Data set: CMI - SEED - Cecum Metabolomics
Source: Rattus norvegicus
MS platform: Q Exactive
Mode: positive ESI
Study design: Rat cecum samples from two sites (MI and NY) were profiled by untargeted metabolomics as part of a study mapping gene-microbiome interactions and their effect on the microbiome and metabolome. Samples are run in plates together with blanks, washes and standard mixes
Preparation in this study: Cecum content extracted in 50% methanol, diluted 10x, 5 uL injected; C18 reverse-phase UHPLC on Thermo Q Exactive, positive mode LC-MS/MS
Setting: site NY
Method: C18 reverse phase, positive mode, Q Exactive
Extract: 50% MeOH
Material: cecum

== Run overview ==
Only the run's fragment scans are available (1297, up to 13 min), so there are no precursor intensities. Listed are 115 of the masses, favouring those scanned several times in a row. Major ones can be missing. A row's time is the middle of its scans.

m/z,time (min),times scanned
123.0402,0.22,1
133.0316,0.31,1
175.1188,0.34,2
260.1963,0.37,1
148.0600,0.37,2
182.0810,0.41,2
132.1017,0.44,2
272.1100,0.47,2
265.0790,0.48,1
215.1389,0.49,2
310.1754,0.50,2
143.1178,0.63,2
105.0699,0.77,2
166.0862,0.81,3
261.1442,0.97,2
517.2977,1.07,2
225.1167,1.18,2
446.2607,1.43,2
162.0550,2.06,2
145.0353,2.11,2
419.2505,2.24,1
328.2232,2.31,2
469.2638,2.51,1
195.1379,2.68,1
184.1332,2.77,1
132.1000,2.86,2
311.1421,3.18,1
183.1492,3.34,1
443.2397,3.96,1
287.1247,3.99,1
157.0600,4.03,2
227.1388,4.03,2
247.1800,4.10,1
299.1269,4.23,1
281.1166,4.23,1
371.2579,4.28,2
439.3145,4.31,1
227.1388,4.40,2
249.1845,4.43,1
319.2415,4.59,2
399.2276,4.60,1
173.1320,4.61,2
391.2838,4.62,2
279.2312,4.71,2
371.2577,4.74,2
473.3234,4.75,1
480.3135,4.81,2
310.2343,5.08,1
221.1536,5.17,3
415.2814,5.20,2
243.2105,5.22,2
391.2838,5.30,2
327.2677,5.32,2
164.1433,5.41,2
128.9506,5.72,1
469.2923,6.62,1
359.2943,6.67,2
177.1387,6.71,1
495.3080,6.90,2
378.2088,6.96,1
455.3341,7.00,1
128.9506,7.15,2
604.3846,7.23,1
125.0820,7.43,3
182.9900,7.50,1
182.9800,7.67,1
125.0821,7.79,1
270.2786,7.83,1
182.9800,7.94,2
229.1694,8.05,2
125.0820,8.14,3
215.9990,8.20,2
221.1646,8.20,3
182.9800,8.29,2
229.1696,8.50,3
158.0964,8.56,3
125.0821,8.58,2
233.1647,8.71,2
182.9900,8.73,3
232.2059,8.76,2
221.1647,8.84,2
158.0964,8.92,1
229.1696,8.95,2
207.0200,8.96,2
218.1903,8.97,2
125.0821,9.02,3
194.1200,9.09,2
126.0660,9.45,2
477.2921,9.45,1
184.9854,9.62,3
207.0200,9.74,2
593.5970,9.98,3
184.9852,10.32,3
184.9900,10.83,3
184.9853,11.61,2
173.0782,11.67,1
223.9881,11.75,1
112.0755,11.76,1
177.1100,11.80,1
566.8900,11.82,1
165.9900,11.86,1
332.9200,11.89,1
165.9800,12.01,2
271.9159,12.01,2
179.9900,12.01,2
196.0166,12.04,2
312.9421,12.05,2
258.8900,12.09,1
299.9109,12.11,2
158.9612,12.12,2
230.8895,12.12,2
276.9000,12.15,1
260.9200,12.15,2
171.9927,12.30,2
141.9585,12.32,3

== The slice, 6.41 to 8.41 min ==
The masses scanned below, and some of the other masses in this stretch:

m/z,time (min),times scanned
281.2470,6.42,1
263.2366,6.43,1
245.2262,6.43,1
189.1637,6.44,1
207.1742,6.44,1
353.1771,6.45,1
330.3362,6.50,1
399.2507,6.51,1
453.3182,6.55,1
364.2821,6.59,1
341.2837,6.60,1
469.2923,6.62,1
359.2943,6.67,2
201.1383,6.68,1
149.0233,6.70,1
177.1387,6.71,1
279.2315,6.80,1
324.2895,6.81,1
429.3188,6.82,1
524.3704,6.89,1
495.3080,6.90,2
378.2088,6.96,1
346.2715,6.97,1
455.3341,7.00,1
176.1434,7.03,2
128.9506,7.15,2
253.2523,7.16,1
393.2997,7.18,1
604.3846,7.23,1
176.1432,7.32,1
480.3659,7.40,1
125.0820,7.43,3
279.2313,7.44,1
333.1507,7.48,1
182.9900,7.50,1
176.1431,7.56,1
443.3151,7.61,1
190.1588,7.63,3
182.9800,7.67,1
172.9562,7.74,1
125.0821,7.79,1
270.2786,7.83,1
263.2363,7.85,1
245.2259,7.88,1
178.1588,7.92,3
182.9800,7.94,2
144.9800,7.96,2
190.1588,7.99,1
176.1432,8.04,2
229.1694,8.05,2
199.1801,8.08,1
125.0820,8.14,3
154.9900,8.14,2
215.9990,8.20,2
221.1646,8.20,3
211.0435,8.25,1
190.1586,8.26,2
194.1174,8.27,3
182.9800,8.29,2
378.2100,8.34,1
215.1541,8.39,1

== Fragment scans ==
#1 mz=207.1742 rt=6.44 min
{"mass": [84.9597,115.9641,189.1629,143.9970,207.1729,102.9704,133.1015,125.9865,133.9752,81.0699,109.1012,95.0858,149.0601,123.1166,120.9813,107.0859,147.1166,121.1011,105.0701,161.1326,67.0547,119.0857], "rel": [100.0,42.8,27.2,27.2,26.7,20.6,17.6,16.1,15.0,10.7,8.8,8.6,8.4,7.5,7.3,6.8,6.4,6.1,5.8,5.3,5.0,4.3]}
Ion formula C14H23O+; adduct and structure open. Some main peaks are unassigned, so the spectrum may be mixed.

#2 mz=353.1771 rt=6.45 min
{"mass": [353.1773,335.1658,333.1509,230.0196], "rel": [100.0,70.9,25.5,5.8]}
Likely formula C20H21FN4O ([M+H]+, ion C20H22FN4O+).
Peak assignments: 353.1773: C20H22FN4O+ (precursor) | 335.1658: C20H20FN4+

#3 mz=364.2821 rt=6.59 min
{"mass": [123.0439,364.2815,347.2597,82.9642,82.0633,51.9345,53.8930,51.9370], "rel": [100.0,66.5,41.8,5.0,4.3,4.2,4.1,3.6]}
Ion formula probably C20H39NNaO3+. Another ion of the same compound would help confirm this.
Peak assignments: 364.2815: C20H39NNaO3+ (precursor) | 123.0439: C7H7O2+ | 82.0633: C3H9NNa+

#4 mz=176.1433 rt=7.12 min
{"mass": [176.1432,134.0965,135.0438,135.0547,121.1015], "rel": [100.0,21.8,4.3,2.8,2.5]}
Ion formula C12H18N+; adduct and structure open.
Peak assignments: 176.1432: C12H18N+ (precursor) | 134.0965: C9H12N+ | 121.1015: C9H13+

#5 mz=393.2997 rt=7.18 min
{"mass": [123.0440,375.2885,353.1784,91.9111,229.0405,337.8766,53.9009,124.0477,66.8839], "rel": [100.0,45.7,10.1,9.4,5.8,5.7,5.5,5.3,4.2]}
Mass differences fit H2O to 375.2885. Fragments with one fitting formula: 123.0440 C7H7O2+.

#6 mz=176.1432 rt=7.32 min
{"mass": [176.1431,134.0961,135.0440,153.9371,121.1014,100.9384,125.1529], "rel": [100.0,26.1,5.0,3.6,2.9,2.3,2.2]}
Ion formula C12H18N+; adduct and structure open.
Peak assignments: 176.1431: C12H18N+ (precursor) | 134.0961: C9H12N+ | 121.1014: C9H13+

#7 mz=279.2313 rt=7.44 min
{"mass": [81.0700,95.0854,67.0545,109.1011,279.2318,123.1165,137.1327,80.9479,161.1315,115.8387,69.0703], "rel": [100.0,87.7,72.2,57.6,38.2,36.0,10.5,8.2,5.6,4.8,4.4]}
Ion formula C18H31O2+; adduct and structure open. Likely class: Fatty Acyls.
Peak assignments: 279.2318: C18H31O2+ (precursor) | 161.1315: C12H17+ | 137.1327: C10H17+ | 123.1165: C9H15+ | 109.1011: C8H13+ | 95.0854: C7H11+ | 81.0700: C6H9+ | 69.0703: C5H9+ | 67.0545: C5H7+

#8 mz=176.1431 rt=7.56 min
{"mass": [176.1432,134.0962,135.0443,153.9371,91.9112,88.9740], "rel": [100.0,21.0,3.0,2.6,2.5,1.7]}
Ion formula C12H18N+; adduct and structure open.
Peak assignments: 176.1432: C12H18N+ (precursor) | 134.0962: C9H12N+

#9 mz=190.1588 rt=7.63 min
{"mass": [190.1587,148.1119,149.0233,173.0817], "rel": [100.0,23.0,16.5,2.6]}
Likely formula C13H19N ([M+H]+, ion C13H20N+).
Peak assignments: 190.1587: C13H20N+ (precursor) | 148.1119: C10H14N+

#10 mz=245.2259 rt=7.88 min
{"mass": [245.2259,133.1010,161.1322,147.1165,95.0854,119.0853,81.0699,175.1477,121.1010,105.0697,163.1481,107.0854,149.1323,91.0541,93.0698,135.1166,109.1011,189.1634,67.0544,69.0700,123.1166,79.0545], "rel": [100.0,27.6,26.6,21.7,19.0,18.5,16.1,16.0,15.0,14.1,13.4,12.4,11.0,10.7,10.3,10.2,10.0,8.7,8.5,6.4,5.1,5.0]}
Ion formula C18H29+; adduct and structure open.
Peak assignments: 245.2259: C18H29+ (precursor) | 189.1634: C14H21+ | 175.1477: C13H19+ | 163.1481: C12H19+ | 161.1322: C12H17+ | 149.1323: C11H17+ | 147.1165: C11H15+ | 135.1166: C10H15+ | 133.1010: C10H13+ | 123.1166: C9H15+ | 121.1010: C9H13+ | 119.0853: C9H11+ | 109.1011: C8H13+ | 107.0854: C8H11+ | 105.0697: C8H9+ | 95.0854: C7H11+ | 93.0698: C7H9+ | 91.0541: C7H7+ | 81.0699: C6H9+ | 79.0545: C6H7+ | 69.0700: C5H9+ | 67.0544: C5H7+

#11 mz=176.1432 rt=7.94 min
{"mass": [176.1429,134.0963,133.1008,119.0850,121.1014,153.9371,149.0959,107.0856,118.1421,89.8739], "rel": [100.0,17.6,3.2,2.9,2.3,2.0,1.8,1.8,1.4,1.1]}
Ion formula C12H18N+; adduct and structure open.
Peak assignments: 176.1429: C12H18N+ (precursor) | 134.0963: C9H12N+ | 133.1008: C10H13+ | 121.1014: C9H13+ | 119.0850: C9H11+ | 107.0856: C8H11+

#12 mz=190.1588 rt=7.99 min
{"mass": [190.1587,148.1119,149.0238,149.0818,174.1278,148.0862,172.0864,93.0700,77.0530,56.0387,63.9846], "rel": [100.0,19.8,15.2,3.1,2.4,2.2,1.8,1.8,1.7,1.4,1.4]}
Ion formula C13H20N+; adduct and structure open.
Ranked candidates for C13H19N [M+H]+: 3,3-dimethyl-6-propan-2-yl-1,2-dihydroindole, CC(C)c1ccc2c(c1)NCC2(C)C 0.04 | 2-methyl-8-propan-2-yl-1,2,3,4-tetrahydroquinoline, CC1CCc2cccc(C(C)C)c2N1 0.04 | 3,3-dimethyl-7-propan-2-yl-1,2-dihydroindole, CC(C)c1cccc2c1NCC2(C)C 0.04 | other 0.88
Peak assignments: 190.1587: C13H20N+ (precursor) | 174.1278: C12H16N+ | 148.1119: C10H14N+ | 93.0700: C7H9+

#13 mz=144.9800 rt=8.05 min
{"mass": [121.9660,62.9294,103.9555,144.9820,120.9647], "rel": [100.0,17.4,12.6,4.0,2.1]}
Reads as inorganic or metal-containing ion. A better scan would help confirm this.

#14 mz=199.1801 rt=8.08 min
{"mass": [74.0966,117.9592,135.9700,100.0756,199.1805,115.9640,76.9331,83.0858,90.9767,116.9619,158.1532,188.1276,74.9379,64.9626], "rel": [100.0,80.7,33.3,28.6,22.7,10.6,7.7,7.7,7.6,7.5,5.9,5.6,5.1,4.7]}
Likely formula C11H22N2O ([M+H]+, ion C11H23N2O+). Likely class: Organic carbonic acids and derivatives.
Ranked candidates for C11H22N2O [M+H]+: 3-cyclohexyl-1,1-diethylurea, CCN(CC)C(=O)NC1CCCCC1 0.49 | other 0.51
Peak assignments: 199.1805: C11H23N2O+ (precursor) | 158.1532: C9H20NO+ | 100.0756: C5H10NO+ | 83.0858: C6H11+ | 74.0966: C4H12N+

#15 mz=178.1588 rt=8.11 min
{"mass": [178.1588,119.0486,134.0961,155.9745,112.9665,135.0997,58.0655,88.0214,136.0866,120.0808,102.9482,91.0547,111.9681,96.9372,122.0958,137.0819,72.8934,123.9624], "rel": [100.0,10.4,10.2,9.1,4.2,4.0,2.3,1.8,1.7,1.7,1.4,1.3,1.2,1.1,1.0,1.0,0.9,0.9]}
Likely formula C12H19N ([M+H]+, ion C12H20N+).

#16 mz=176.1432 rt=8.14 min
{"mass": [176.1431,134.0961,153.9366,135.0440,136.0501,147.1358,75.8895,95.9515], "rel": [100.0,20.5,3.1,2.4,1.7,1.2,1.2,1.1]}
Ion formula C12H18N+; adduct and structure open.
Peak assignments: 176.1431: C12H18N+ (precursor) | 134.0961: C9H12N+

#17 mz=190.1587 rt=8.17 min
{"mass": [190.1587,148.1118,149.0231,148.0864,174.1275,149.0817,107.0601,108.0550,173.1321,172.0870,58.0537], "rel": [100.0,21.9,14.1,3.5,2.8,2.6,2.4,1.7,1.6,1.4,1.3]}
Ion formula C13H20N+; adduct and structure open.
Ranked candidates for C13H19N [M+H]+: 3,3-dimethyl-6-propan-2-yl-1,2-dihydroindole, CC(C)c1ccc2c(c1)NCC2(C)C 0.04 | 2-methyl-8-propan-2-yl-1,2,3,4-tetrahydroquinoline, CC1CCc2cccc(C(C)C)c2N1 0.04 | 3,3-dimethyl-7-propan-2-yl-1,2-dihydroindole, CC(C)c1cccc2c1NCC2(C)C 0.04 | other 0.88
Peak assignments: 190.1587: C13H20N+ (precursor) | 174.1275: C12H16N+ | 173.1321: C13H17+ | 148.1118: C10H14N+

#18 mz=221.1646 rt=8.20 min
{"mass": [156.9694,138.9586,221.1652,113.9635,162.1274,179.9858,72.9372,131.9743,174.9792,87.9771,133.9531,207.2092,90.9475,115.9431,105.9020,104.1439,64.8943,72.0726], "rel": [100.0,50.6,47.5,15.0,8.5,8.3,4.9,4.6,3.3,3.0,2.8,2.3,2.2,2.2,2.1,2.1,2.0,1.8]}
Reads as inorganic or metal-containing ion.

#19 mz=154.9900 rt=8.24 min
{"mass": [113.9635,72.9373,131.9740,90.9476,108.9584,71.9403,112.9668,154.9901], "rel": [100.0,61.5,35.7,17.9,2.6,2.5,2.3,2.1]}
Reads as inorganic or metal-containing ion.

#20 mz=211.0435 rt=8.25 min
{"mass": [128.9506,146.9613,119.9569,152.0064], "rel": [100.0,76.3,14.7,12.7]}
Reads as inorganic or metal-containing ion.

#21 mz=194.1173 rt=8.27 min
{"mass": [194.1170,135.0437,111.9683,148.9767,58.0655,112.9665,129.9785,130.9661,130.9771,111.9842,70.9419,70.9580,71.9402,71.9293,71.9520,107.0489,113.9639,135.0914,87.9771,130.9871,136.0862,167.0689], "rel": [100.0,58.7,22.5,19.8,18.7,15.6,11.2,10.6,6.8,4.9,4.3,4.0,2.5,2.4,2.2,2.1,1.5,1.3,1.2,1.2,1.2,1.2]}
Likely formula C11H16NO2 ([M]+, ion C11H16NO2+).

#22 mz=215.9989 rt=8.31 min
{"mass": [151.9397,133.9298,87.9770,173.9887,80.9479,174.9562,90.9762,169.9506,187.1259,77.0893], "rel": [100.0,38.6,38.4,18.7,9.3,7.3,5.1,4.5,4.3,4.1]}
Reads as inorganic or metal-containing ion.

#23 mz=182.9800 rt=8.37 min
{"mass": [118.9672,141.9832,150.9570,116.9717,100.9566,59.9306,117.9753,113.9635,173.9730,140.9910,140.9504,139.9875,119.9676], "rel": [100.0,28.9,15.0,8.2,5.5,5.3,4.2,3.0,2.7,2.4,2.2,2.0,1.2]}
Reads as inorganic or metal-containing ion.

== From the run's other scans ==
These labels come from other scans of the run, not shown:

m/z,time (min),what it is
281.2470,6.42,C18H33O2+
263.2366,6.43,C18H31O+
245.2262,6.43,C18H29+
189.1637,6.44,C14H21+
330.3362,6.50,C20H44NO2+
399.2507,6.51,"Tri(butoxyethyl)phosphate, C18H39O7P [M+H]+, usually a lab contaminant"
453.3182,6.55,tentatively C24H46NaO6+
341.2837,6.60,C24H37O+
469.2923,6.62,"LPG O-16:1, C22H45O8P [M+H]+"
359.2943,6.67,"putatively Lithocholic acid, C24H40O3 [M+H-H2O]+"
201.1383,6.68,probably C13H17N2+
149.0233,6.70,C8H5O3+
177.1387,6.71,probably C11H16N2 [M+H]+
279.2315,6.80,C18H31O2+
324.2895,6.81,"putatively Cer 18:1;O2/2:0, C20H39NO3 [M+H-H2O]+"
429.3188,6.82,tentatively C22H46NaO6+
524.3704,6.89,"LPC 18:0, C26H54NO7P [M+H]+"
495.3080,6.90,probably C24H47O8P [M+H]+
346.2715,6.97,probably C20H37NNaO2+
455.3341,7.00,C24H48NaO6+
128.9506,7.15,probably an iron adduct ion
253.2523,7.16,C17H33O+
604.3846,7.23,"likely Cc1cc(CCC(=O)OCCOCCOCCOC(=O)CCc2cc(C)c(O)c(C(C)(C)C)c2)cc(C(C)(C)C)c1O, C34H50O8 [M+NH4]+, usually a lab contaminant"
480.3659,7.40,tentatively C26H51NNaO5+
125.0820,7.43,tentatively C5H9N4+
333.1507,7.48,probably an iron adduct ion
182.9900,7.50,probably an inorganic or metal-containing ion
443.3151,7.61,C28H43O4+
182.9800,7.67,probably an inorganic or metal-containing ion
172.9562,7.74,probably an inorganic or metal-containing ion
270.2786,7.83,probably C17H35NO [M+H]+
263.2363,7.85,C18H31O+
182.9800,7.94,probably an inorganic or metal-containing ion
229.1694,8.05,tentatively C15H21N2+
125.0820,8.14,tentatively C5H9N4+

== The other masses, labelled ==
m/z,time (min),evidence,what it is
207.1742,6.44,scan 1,probably C14H23O+ (the spectrum may be mixed)
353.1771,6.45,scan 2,probably C20H21FN4O [M+H]+
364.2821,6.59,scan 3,tentatively C20H39NNaO3+
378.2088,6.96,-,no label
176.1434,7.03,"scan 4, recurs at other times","C12H18N+ (perhaps background, or a peak's tail)"
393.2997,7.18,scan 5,no label
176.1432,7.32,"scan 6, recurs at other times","C12H18N+ (perhaps background, or a peak's tail)"
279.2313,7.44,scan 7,C18H31O2+
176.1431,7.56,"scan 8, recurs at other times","C12H18N+ (perhaps background, or a peak's tail)"
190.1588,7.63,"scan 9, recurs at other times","probably C13H19N [M+H]+ (perhaps background, or a peak's tail)"
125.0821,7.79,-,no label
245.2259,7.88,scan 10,C18H29+
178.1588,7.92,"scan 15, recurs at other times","probably C12H19N [M+H]+ (perhaps background, or a peak's tail)"
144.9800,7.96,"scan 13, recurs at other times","probably an inorganic or metal-containing ion (perhaps background, or a peak's tail)"
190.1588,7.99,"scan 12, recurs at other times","C13H20N+ (perhaps background, or a peak's tail)"
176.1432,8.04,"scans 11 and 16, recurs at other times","C12H18N+ (perhaps background, or a peak's tail)"
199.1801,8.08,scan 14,probably C11H22N2O [M+H]+
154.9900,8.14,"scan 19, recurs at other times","probably an inorganic or metal-containing ion (perhaps background, or a peak's tail)"
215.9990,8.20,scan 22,probably an inorganic or metal-containing ion
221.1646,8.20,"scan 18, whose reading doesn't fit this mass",no label
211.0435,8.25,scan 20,probably an inorganic or metal-containing ion
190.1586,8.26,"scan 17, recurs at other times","C13H20N+ (perhaps background, or a peak's tail)"
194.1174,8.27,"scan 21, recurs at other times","probably C11H16NO2 [M]+ (perhaps background, or a peak's tail)"
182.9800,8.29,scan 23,probably an inorganic or metal-containing ion
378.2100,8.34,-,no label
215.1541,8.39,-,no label